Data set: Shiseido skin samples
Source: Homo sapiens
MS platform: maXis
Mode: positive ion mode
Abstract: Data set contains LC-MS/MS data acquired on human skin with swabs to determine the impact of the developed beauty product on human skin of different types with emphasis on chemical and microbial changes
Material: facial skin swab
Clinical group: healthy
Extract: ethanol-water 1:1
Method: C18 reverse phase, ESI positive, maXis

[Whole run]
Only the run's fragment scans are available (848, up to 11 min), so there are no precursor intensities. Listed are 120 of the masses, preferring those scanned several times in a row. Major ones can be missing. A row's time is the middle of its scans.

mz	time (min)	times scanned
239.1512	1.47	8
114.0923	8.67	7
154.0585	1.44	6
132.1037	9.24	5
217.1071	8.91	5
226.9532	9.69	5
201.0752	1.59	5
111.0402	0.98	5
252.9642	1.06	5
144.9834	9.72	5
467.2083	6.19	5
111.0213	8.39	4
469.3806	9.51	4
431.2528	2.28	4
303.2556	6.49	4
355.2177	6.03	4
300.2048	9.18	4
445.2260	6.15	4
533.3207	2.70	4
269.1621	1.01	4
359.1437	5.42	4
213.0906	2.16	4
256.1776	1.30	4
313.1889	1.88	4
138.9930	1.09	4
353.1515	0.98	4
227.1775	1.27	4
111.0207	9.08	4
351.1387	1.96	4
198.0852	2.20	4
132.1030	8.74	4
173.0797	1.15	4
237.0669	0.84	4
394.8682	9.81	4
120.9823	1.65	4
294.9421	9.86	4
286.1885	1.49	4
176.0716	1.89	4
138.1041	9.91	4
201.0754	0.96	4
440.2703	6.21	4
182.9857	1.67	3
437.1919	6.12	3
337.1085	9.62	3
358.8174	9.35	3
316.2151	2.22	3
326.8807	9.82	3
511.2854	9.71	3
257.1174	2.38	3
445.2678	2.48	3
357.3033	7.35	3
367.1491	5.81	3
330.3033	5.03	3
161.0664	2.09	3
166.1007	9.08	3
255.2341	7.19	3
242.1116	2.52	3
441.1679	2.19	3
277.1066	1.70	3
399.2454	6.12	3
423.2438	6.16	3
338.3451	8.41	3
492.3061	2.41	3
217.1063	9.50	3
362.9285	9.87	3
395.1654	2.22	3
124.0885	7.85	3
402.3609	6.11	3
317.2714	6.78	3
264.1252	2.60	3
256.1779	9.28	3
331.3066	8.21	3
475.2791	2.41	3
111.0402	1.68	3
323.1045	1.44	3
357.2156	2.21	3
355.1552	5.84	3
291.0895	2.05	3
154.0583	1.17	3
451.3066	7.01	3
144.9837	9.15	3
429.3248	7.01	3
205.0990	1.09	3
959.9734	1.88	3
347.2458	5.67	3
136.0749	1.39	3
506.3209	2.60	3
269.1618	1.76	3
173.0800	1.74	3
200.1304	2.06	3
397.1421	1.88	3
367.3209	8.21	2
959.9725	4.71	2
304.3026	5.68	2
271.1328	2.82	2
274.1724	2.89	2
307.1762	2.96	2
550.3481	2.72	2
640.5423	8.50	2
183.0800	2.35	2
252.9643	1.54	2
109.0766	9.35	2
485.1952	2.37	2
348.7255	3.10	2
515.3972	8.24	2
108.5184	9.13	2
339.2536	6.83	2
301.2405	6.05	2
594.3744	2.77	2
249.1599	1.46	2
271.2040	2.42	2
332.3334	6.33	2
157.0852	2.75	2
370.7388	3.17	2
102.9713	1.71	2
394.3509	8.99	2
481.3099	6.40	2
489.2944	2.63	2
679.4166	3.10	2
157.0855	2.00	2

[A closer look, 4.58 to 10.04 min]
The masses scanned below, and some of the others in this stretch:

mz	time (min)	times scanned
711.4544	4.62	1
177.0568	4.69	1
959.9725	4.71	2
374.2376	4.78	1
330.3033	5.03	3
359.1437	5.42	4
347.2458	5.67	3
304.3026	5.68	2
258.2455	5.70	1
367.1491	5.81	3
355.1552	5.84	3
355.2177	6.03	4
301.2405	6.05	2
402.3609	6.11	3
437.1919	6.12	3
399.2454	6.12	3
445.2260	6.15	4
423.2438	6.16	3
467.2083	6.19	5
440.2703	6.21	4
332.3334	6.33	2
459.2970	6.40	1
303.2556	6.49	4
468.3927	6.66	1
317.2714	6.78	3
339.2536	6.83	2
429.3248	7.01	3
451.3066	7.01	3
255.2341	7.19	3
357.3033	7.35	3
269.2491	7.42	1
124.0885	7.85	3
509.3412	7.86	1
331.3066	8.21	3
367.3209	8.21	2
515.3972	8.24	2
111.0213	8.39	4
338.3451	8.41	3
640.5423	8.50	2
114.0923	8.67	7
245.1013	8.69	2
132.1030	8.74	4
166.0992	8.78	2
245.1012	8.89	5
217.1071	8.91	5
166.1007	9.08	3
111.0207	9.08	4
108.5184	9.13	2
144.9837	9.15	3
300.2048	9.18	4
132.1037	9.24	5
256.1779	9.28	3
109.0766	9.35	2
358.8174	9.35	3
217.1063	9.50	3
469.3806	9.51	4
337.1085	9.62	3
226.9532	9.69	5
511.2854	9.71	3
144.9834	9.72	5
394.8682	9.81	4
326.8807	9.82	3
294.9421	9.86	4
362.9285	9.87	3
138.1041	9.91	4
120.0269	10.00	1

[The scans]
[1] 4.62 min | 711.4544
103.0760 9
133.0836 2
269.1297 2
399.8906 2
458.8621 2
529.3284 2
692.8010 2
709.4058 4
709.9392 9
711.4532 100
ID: Formula: undetermined. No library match.

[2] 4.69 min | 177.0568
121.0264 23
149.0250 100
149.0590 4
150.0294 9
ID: Ion formula C10H9O3+; adduct and structure open. Confidence 1.00.
Annotated peaks:
- 149.0250 = C8H5O3+ loss of C2H4
Structure candidates for C10H10O4 [M+H-H2O]+, most likely first:
- Monoethyl phthalate, CCOC(=O)c1ccccc1C(=O)O (0.35)
- not listed (0.65)

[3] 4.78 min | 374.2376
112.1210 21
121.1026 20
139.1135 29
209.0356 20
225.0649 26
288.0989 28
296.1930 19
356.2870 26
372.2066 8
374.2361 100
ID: Losses from the precursor: C6H6 to 296.1930. Fragments with one fitting formula: 139.1135 C9H15O+, 121.1026 C9H13+. Formula: undetermined. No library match.

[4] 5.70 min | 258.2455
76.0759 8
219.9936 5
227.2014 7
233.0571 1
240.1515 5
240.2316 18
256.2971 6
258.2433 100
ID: Likely formula C15H31NO2 ([M+H]+, ion C15H32NO2+). Confidence 0.91. Likely class: Fatty Acyls.
Annotated peaks:
- 76.0759 = C3H10NO+
- 227.2014 = C14H27O2+ loss of CH5N
- 240.2316 = C15H30NO+ loss of H2O
- 258.2433 = C15H32NO2+ (precursor)
Structure candidates for C15H31NO2 [M+H]+, most likely first:
- N-(2-hydroxyethyl)-N-methyldodecanamide, CCCCCCCCCCCC(=O)N(C)CCO (0.48)
- Lauric isopropanolamide, CCCCCCCCCCCC(=O)NCC(C)O (0.07)
- not listed (0.45)

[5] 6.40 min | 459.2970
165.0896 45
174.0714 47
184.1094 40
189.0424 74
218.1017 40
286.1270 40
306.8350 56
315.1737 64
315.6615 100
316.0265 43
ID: Formula: undetermined. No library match.

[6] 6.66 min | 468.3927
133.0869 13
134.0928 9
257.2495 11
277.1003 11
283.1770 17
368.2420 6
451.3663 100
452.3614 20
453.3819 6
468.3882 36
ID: Ion formula C24H54NO7+; adduct and structure open. Confidence 0.97. Likely class: Organooxygen compounds.
Annotated peaks:
- 257.2495 = C16H33O2+
- 283.1770 = C12H27O7+
- 451.3663 = C24H51O7+ loss of NH3
- 452.3614 = C23H50NO7+ loss of CH4
- 468.3882 = C24H54NO7+ (precursor)

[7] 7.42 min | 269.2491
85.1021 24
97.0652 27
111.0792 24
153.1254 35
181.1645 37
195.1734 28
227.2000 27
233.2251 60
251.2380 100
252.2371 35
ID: Ion formula C17H33O2+; adduct and structure open. Confidence 0.92.
Annotated peaks:
- 85.1021 = C6H13+
- 97.0652 = C6H9O+
- 111.0792 = C7H11O+
- 195.1734 = C13H23O+ loss of C4H10O
- 227.2000 = C14H27O2+ loss of C3H6
- 233.2251 = C17H29+ loss of 2 H2O
- 251.2380 = C17H31O+ loss of H2O

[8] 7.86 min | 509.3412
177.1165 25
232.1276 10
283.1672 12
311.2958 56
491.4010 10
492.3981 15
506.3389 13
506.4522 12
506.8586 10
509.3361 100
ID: Formula: undetermined. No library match.

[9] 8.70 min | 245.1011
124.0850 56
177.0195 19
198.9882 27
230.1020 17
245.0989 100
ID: Best ion formula, uncertain: C10H14N4NaO2+.

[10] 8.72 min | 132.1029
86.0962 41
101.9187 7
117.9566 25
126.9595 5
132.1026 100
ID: Likely formula C6H13NO2 ([M+H]+, ion C6H14NO2+). Confidence 0.88.
Annotated peaks:
- 86.0962 = C5H12N+ loss of CH2O2
- 132.1026 = C6H14NO2+ (precursor)

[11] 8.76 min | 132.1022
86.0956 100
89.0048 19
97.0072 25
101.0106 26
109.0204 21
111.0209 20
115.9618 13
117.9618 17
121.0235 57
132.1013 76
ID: Likely formula C6H13NO2 ([M+H]+, ion C6H14NO2+). Some main peaks are unassigned, so the spectrum may be mixed.

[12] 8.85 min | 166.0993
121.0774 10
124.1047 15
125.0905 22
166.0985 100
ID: Best ion formula, uncertain: C8H12N3O+. A better scan would help confirm this.

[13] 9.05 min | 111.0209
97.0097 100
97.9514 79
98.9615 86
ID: Best ion formula, uncertain: C2H8O3P+.

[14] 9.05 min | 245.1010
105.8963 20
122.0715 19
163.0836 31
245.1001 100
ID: Best ion formula, uncertain: C10H14N4NaO2+. Confidence 0.54.
Annotated peaks:
- 122.0715 = C6H8N3+
- 163.0836 = C7H12N2NaO+ loss of C3H2N2O
- 245.1001 = C10H14N4NaO2+ (precursor)
Structure candidates for C10H14N4O2 [M+Na]+, most likely first:
- 3-Isobutyl-1-methylxanthine, CC(C)Cn1c(=O)n(C)c(=O)c2[nH]cnc21 (0.11)
- not listed (0.89)

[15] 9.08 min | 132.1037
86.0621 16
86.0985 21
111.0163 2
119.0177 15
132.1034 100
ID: Ion formula C6H14NO2+; adduct and structure open. A better scan would help confirm this.

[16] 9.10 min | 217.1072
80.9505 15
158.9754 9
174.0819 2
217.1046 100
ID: Reads as inorganic or metal-containing ion. A better scan would help confirm this. Confidence 0.76.

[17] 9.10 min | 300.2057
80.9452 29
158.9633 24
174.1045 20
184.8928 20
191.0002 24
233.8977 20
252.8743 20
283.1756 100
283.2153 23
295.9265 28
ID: Formula: undetermined. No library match.

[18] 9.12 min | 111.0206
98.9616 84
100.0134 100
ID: Best ion formula, uncertain: C2H8O3P+. A better scan would help confirm this.

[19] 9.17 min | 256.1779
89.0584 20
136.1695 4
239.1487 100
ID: [M+NH4]+ of C10H22O6, probably pentaethylene glycol, OCCOCCOCCOCCOCCO. A better scan would help confirm this. Confidence 0.78.
Annotated peaks:
- 89.0584 = C4H9O2+ (piece *CCOCCO)
- 239.1487 = C10H23O6+ loss of NH3
Structure candidates for C10H22O6 [M+NH4]+, most likely first:
- pentaethylene glycol, OCCOCCOCCOCCOCCO (0.78)
- not listed (0.22)

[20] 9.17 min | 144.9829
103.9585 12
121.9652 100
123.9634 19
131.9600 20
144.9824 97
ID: Best ion formula, uncertain: C5H2N2NaS+. A better scan would help confirm this. Some main peaks are unassigned, so the spectrum may be mixed.

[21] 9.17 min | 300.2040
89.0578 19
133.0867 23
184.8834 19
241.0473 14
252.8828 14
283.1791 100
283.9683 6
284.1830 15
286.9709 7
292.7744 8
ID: Best ion formula, uncertain: C12H30NO7+. A better scan would help confirm this.

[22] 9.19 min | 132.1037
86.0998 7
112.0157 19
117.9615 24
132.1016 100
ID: Best ion formula, uncertain: C6H14NO2+. A better scan would help confirm this.

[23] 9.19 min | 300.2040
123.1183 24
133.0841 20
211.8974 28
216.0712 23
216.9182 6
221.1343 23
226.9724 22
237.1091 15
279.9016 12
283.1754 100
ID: Best ion formula, uncertain: C12H30NO7+. A better scan would help confirm this.

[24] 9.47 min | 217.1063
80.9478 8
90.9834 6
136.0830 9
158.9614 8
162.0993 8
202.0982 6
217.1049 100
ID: Reads as inorganic or metal-containing ion. A better scan would help confirm this. Confidence 0.74.

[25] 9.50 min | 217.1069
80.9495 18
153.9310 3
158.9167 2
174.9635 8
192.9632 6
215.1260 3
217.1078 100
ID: Reads as inorganic or metal-containing ion. A better scan would help confirm this. Confidence 0.73.

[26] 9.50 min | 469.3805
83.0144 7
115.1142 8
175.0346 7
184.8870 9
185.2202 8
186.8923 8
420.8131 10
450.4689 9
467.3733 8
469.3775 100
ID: Fragments with one fitting formula: 83.0144 C4H3O2+. Formula: undetermined. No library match.

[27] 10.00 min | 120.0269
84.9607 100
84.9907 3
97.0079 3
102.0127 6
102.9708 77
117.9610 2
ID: Reads as inorganic or metal-containing ion. A better scan would help confirm this. Confidence 0.69.

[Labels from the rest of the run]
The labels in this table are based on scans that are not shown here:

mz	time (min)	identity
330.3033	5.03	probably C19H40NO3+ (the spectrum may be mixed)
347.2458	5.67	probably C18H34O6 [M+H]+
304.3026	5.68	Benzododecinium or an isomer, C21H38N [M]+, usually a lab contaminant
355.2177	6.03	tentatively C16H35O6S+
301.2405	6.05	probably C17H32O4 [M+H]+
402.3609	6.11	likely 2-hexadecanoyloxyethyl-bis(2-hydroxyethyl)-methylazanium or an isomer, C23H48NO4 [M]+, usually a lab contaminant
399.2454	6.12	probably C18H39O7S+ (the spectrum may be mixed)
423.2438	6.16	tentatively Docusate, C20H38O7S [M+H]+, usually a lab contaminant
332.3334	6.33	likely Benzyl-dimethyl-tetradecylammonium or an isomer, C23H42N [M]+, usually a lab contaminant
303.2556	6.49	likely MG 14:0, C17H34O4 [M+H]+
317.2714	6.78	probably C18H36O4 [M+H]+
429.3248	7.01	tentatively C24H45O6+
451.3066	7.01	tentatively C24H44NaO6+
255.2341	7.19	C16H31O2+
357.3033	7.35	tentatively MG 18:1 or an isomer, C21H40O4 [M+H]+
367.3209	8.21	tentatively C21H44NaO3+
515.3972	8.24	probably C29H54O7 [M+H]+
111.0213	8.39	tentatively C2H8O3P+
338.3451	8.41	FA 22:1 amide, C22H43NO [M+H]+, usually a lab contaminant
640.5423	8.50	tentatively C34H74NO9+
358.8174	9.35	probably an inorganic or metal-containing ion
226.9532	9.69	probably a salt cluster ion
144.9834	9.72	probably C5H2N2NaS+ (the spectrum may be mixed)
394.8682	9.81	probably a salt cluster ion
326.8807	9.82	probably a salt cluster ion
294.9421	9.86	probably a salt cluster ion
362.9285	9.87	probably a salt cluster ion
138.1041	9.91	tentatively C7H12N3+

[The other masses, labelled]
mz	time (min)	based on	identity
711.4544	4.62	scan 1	no label
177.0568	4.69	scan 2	C10H9O3+
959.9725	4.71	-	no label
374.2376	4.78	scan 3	no label
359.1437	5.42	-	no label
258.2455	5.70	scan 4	probably C15H31NO2 [M+H]+
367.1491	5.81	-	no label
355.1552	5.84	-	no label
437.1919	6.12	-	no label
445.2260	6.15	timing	probably [M+Na]+ of the molecule that gives 423.2438 (tentatively Docusate), usually a lab contaminant
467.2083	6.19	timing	probably [M+2Na-H]+ of the molecule that gives 423.2438 (tentatively Docusate), usually a lab contaminant
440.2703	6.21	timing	probably [M+NH4]+ of the molecule that gives 423.2438 (tentatively Docusate), usually a lab contaminant
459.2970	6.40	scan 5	no label
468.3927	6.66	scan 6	C24H54NO7+
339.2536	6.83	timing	probably [M+Na]+ of the molecule that gives 317.2714 (C18H36O4)
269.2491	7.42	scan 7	C17H33O2+
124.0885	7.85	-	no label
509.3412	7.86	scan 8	no label
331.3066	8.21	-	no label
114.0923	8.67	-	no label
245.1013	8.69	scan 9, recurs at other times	tentatively C10H14N4NaO2+ (perhaps background, or a peak's tail)
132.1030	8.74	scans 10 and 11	probably C6H13NO2 [M+H]+
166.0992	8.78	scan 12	tentatively C8H12N3O+
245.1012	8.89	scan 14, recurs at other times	tentatively C10H14N4NaO2+ (perhaps background, or a peak's tail)
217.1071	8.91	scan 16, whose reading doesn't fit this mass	no label
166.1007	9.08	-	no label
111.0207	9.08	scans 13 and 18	tentatively C2H8O3P+
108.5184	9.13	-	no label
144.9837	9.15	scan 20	tentatively C5H2N2NaS+ (the spectrum may be mixed)
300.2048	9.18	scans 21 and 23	tentatively C12H30NO7+
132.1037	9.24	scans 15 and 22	probably C6H14NO2+
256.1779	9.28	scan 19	likely pentaethylene glycol, C10H22O6 [M+NH4]+, usually a lab contaminant
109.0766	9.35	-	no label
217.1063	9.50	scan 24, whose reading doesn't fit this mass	no label
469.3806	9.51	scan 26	no label
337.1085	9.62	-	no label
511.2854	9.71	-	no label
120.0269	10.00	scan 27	probably an inorganic or metal-containing ion

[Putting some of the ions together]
- At 6.16 min, 4 masses probably come from one molecule, tentatively Docusate (C20H38O7S), usually a lab contaminant: 423.2438 [M+H]+, 445.2260 [M+Na]+, 440.2703 [M+NH4]+ and 467.2083 [M+2Na-H]+.
- At 6.78 min, 2 masses probably come from one molecule, C18H36O4: 317.2714 [M+H]+ and 339.2536 [M+Na]+.